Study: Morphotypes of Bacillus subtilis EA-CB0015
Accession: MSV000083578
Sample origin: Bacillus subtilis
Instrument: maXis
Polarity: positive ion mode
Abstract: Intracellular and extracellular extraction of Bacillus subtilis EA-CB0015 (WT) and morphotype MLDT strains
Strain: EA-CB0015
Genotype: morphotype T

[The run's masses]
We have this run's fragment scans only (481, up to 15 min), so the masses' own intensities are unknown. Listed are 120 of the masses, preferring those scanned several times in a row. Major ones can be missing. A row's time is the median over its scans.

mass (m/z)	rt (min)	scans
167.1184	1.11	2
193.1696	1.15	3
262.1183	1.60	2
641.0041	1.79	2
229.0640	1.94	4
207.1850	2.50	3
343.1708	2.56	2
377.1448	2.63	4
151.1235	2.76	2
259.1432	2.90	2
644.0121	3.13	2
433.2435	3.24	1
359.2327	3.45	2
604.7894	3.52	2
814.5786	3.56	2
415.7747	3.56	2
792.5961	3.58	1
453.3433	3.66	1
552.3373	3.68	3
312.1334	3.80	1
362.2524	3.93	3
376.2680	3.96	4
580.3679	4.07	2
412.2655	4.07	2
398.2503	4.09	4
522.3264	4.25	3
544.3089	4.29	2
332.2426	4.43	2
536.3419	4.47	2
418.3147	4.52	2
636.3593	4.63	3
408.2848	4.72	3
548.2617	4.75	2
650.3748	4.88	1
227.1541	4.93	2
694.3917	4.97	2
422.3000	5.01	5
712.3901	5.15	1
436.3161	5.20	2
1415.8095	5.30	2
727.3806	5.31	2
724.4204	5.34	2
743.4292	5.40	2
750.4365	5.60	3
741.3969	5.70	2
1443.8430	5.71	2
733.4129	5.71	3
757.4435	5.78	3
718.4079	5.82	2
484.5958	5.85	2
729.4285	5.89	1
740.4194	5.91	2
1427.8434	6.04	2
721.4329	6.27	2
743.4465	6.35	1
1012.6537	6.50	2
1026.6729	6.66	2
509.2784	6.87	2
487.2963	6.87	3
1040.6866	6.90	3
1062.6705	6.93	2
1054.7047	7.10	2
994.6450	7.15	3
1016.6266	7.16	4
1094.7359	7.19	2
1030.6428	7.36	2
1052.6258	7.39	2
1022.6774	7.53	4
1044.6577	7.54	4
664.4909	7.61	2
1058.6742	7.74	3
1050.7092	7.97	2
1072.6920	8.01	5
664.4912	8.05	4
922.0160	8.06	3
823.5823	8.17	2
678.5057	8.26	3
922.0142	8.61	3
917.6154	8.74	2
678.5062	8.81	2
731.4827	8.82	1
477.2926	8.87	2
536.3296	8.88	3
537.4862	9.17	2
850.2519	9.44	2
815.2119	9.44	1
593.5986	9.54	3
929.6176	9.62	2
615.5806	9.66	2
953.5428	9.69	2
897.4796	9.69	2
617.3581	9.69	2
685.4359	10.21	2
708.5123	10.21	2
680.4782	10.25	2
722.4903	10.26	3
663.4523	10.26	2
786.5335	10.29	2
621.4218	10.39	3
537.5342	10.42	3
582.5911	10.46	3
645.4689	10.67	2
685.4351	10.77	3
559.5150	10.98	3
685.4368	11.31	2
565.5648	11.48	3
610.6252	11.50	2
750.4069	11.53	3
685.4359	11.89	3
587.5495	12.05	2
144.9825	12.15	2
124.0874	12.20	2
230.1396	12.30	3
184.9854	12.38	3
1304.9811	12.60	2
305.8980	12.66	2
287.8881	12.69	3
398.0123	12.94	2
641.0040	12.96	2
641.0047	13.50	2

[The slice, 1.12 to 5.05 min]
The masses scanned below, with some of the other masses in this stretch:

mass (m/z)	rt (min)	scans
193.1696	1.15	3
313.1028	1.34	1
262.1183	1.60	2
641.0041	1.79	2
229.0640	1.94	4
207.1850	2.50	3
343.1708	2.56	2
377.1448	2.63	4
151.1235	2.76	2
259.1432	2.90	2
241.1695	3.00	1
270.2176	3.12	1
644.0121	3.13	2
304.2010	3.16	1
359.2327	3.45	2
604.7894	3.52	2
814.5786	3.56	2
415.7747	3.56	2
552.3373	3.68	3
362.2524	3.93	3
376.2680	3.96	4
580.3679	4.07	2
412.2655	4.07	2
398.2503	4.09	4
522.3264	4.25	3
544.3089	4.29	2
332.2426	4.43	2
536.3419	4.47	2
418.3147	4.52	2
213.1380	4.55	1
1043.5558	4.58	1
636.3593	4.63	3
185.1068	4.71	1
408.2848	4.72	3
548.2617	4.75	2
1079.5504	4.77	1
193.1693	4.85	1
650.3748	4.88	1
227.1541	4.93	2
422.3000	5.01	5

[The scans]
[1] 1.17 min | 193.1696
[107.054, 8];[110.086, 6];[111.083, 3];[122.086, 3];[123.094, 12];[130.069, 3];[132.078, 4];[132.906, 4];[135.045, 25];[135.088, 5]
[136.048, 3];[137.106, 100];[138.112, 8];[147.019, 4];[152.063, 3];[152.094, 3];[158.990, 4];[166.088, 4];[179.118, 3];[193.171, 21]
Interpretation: Tentative composition C12H21N2+. This scan alone may not settle the call.

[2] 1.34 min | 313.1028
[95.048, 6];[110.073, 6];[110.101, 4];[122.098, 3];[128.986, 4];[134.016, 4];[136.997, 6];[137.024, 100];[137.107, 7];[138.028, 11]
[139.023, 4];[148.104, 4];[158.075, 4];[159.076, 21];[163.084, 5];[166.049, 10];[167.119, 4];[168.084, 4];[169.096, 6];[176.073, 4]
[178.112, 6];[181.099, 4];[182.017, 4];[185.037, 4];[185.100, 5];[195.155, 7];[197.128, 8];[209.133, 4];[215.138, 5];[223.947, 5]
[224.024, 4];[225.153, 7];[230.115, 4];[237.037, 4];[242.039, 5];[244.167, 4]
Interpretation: Tentative composition C13H17N2O7+. This scan alone may not settle the call.
Fragment ions: 95.048 = C6H7O+; 137.024 = C7H5O3+; 137.107 = C8H13N2+; 139.023 = C3H7O6+; 159.076 = C6H11N2O3+; 166.049 = C8H8NO3+; 169.096 = C8H13N2O2+; 181.099 = C9H13N2O2+; 197.128 = C10H17N2O2+
Candidates for C13H16N2O7 [M+H]+, with the chance of each: CC(O)C(NC(=O)CNC(=O)c1cccc(O)c1O)C(=O)O (22%); none of these (78%)

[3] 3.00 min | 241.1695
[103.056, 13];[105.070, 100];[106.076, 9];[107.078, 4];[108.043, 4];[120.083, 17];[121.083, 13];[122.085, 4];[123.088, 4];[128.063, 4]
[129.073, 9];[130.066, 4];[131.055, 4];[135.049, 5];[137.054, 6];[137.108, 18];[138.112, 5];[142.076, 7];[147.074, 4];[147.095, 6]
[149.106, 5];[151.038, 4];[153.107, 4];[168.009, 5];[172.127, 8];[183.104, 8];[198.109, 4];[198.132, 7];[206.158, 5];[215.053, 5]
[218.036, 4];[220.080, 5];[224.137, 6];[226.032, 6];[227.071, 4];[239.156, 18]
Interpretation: Likely formula C16H20N2 ([M+H]+, ion C16H21N2+).
Fragment ions: 103.056 = C8H7+; 105.070 = C8H9+; 130.066 = C9H8N+; 137.108 = C8H13N2+

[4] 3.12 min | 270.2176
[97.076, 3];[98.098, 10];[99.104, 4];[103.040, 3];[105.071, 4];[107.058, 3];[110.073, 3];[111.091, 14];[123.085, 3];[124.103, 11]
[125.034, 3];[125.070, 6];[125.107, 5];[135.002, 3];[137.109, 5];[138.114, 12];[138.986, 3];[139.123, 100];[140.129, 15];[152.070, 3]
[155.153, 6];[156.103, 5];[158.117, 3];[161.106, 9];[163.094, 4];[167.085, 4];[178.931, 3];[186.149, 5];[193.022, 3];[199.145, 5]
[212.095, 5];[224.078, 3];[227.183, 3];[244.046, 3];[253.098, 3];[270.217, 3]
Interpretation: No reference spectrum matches. Candidate ion formulas, none certain: C14H28N3O2+ 0.19. Fragments with one fitting formula: 155.153 C9H19N2+, 139.123 C8H15N2+, 137.109 C8H13N2+.

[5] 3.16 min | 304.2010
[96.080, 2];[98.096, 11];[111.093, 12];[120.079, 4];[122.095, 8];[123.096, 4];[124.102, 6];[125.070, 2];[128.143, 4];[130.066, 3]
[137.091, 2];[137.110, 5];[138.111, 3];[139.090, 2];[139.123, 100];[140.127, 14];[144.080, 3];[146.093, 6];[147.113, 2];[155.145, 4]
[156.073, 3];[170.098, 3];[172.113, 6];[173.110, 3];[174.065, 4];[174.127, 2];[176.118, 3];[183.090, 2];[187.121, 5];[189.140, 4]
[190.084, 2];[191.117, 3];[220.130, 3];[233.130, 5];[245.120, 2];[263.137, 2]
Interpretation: Likely formula C17H25N3O2 ([M+H]+, ion C17H26N3O2+).
Fragment ions: 98.096 = C6H12N+; 111.093 = C6H11N2+; 122.095 = C8H12N+; 139.123 = C8H15N2+; 146.093 = C5H12N3O2+; 172.113 = C12H14N+; 189.140 = C12H17N2+; 233.130 = C13H17N2O2+ (loss of C4H9N)

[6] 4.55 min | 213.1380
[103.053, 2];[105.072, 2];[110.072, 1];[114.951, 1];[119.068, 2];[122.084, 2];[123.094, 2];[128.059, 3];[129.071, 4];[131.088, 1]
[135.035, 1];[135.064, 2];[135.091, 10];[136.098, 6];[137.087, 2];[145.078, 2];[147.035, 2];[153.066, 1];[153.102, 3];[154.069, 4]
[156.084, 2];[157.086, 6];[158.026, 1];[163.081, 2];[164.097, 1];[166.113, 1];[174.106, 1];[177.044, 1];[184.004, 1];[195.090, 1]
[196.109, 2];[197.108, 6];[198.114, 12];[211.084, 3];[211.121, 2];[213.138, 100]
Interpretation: Tentative composition C14H17N2+.

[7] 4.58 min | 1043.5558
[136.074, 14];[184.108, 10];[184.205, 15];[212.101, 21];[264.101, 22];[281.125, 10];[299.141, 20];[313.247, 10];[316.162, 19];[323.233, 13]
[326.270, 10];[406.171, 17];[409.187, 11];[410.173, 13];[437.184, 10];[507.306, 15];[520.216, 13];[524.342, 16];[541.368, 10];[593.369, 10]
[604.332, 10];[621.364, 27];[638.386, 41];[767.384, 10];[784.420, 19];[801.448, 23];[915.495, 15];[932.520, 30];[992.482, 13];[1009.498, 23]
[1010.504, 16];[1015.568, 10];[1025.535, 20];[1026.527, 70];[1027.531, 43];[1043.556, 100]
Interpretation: [M+H]+ of C48H74N12O14; a weak lead is epichlicin, CCCCCCCCCCCC1CC(=O)NC(CC(N)=O)C(=O)NC(Cc2ccc(O)cc2)C(=O)NC(CC(N)=O)C(=O)NC(CCC(N)=O)C(=O)NC(CO)C(=O)NC(CC(N)=O)C(=O)N2CCCC2C(=O)N1 or something close to it.
Fragment ions: 184.108 = C8H14N3O2+; 184.205 = C12H26N+; 1015.568 = C47H75N12O13+ (loss of CO); 1025.535 = C48H73N12O13+ (loss of H2O); 1026.527 = C48H72N11O14+ (loss of NH3); 1027.531 = C47H71N12O14+ (loss of CH4); 1043.556 = C48H75N12O14+ precursor

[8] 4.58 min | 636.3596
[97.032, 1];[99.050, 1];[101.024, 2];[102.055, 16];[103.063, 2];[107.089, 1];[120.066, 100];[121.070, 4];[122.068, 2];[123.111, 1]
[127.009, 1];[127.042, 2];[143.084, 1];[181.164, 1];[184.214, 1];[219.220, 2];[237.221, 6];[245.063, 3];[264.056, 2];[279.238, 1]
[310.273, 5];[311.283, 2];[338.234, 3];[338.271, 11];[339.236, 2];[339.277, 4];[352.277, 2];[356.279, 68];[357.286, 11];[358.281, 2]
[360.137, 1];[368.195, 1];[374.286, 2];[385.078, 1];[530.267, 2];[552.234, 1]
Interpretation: Likely formula C30H53NO13 ([M+H]+, ion C30H54NO13+).
Fragment ions: 102.055 = C4H8NO2+; 120.066 = C4H10NO3+; 237.221 = C16H29O+; 310.273 = C19H36NO2+; 338.271 = C20H36NO3+; 356.279 = C20H38NO4+

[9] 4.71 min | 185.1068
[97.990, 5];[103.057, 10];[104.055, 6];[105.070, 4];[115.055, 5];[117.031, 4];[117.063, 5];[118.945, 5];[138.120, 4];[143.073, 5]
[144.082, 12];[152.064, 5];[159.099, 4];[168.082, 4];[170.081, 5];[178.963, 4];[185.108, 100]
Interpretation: Ion formula C12H13N2+; adduct and structure open.

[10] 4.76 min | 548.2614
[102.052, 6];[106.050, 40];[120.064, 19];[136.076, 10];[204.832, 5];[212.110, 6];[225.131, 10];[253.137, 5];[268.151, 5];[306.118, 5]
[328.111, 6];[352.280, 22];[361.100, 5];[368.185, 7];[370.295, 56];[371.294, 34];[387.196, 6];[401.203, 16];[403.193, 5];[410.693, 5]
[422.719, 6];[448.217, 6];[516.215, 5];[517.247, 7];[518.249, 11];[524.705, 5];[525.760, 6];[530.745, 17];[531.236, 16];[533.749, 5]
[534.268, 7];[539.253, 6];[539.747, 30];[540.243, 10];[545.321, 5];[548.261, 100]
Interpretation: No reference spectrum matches. Candidate ion formulas, none certain: C24H42N3O9S+ 0.21; C28H42N3O4S2+ 0.14. Losses from the precursor: NH3 to 531.236. Fragments with one fitting formula: 120.064 C4H10NO3+, 106.050 C3H8NO3+.

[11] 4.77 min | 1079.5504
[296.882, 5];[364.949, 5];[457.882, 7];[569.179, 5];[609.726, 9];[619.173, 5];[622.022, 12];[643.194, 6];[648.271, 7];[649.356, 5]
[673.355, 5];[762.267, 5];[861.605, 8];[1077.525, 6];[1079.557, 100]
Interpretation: Likely formula C49H76N12O14 ([M+Na]+, ion C49H76N12NaO14+). This ion alone may not settle the call.

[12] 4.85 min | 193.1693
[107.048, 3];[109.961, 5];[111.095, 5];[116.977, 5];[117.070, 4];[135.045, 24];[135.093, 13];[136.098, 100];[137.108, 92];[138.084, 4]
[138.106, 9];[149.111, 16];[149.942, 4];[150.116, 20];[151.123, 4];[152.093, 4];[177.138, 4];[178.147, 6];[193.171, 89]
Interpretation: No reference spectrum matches. No confident formula. Losses from the precursor: C4H8 to 137.108. Fragments with one fitting formula: 137.108 C8H13N2+.

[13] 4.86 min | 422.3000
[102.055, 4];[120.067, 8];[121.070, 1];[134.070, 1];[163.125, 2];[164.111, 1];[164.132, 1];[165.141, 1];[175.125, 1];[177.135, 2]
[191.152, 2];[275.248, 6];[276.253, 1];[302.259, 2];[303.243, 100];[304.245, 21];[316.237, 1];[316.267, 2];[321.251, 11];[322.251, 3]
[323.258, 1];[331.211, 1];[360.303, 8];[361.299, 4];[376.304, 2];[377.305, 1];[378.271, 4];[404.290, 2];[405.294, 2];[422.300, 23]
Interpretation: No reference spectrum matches. Candidate ion formulas, none certain: C21H45NO5P+ 0.08.

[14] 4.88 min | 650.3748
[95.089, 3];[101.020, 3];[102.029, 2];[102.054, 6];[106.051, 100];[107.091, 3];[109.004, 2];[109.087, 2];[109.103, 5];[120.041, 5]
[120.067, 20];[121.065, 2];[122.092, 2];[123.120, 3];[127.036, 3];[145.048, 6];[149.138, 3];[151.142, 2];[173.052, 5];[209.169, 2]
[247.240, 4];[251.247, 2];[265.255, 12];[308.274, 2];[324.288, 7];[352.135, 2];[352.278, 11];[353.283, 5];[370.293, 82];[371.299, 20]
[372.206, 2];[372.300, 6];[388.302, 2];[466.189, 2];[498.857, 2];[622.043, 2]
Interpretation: Tentative composition C31H56NO13+.
Fragment ions: 102.054 = C4H8NO2+; 106.051 = C3H8NO3+; 109.103 = C8H13+; 120.067 = C4H10NO3+; 265.255 = C18H33O+; 324.288 = C20H38NO2+; 370.293 = C21H40NO4+

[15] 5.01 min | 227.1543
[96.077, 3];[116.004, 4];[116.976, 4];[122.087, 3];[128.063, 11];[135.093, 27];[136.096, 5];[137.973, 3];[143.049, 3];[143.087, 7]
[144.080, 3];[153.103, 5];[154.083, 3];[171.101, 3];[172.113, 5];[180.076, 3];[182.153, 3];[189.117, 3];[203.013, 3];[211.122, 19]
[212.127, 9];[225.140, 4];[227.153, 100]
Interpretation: Likely formula C15H18N2 ([M+H]+, ion C15H19N2+).

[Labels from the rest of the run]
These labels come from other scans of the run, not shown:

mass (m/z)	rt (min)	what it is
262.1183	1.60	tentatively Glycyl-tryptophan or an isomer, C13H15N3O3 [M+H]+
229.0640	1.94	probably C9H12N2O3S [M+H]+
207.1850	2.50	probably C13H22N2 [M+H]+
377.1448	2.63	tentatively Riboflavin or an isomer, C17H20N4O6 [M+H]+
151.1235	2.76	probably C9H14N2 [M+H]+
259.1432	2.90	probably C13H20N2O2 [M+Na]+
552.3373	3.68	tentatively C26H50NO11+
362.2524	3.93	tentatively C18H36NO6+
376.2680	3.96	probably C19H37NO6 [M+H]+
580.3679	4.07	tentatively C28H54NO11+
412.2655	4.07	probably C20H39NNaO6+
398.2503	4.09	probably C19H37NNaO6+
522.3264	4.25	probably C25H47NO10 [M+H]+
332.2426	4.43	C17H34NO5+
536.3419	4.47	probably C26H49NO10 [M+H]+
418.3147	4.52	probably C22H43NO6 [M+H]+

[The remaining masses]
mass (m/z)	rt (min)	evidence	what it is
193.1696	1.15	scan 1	tentatively C12H21N2+
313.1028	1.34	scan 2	tentatively C13H17N2O7+
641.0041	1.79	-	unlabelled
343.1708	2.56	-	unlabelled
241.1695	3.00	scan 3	probably C16H20N2 [M+H]+
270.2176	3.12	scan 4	unlabelled
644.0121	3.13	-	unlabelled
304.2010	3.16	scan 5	probably C17H25N3O2 [M+H]+
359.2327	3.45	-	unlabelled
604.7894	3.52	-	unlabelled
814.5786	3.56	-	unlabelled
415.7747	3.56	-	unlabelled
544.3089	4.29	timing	probably [M+Na]+ of the molecule that gives 522.3264 (C25H47NO10)
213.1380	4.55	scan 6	tentatively C14H17N2+
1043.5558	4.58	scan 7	tentatively epichlicin or an isomer, C48H74N12O14 [M+H]+
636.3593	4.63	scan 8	probably C30H53NO13 [M+H]+
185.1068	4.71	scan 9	probably C12H13N2+
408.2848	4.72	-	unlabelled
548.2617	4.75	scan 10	unlabelled
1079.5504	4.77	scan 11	probably C49H76N12O14 [M+Na]+
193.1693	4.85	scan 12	unlabelled
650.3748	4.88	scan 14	tentatively C31H56NO13+
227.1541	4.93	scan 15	probably C15H18N2 [M+H]+
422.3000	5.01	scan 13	unlabelled

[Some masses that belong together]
- At 4.25 min, 2 masses probably come from one molecule, C25H47NO10: 522.3264 [M+H]+ and 544.3089 [M+Na]+.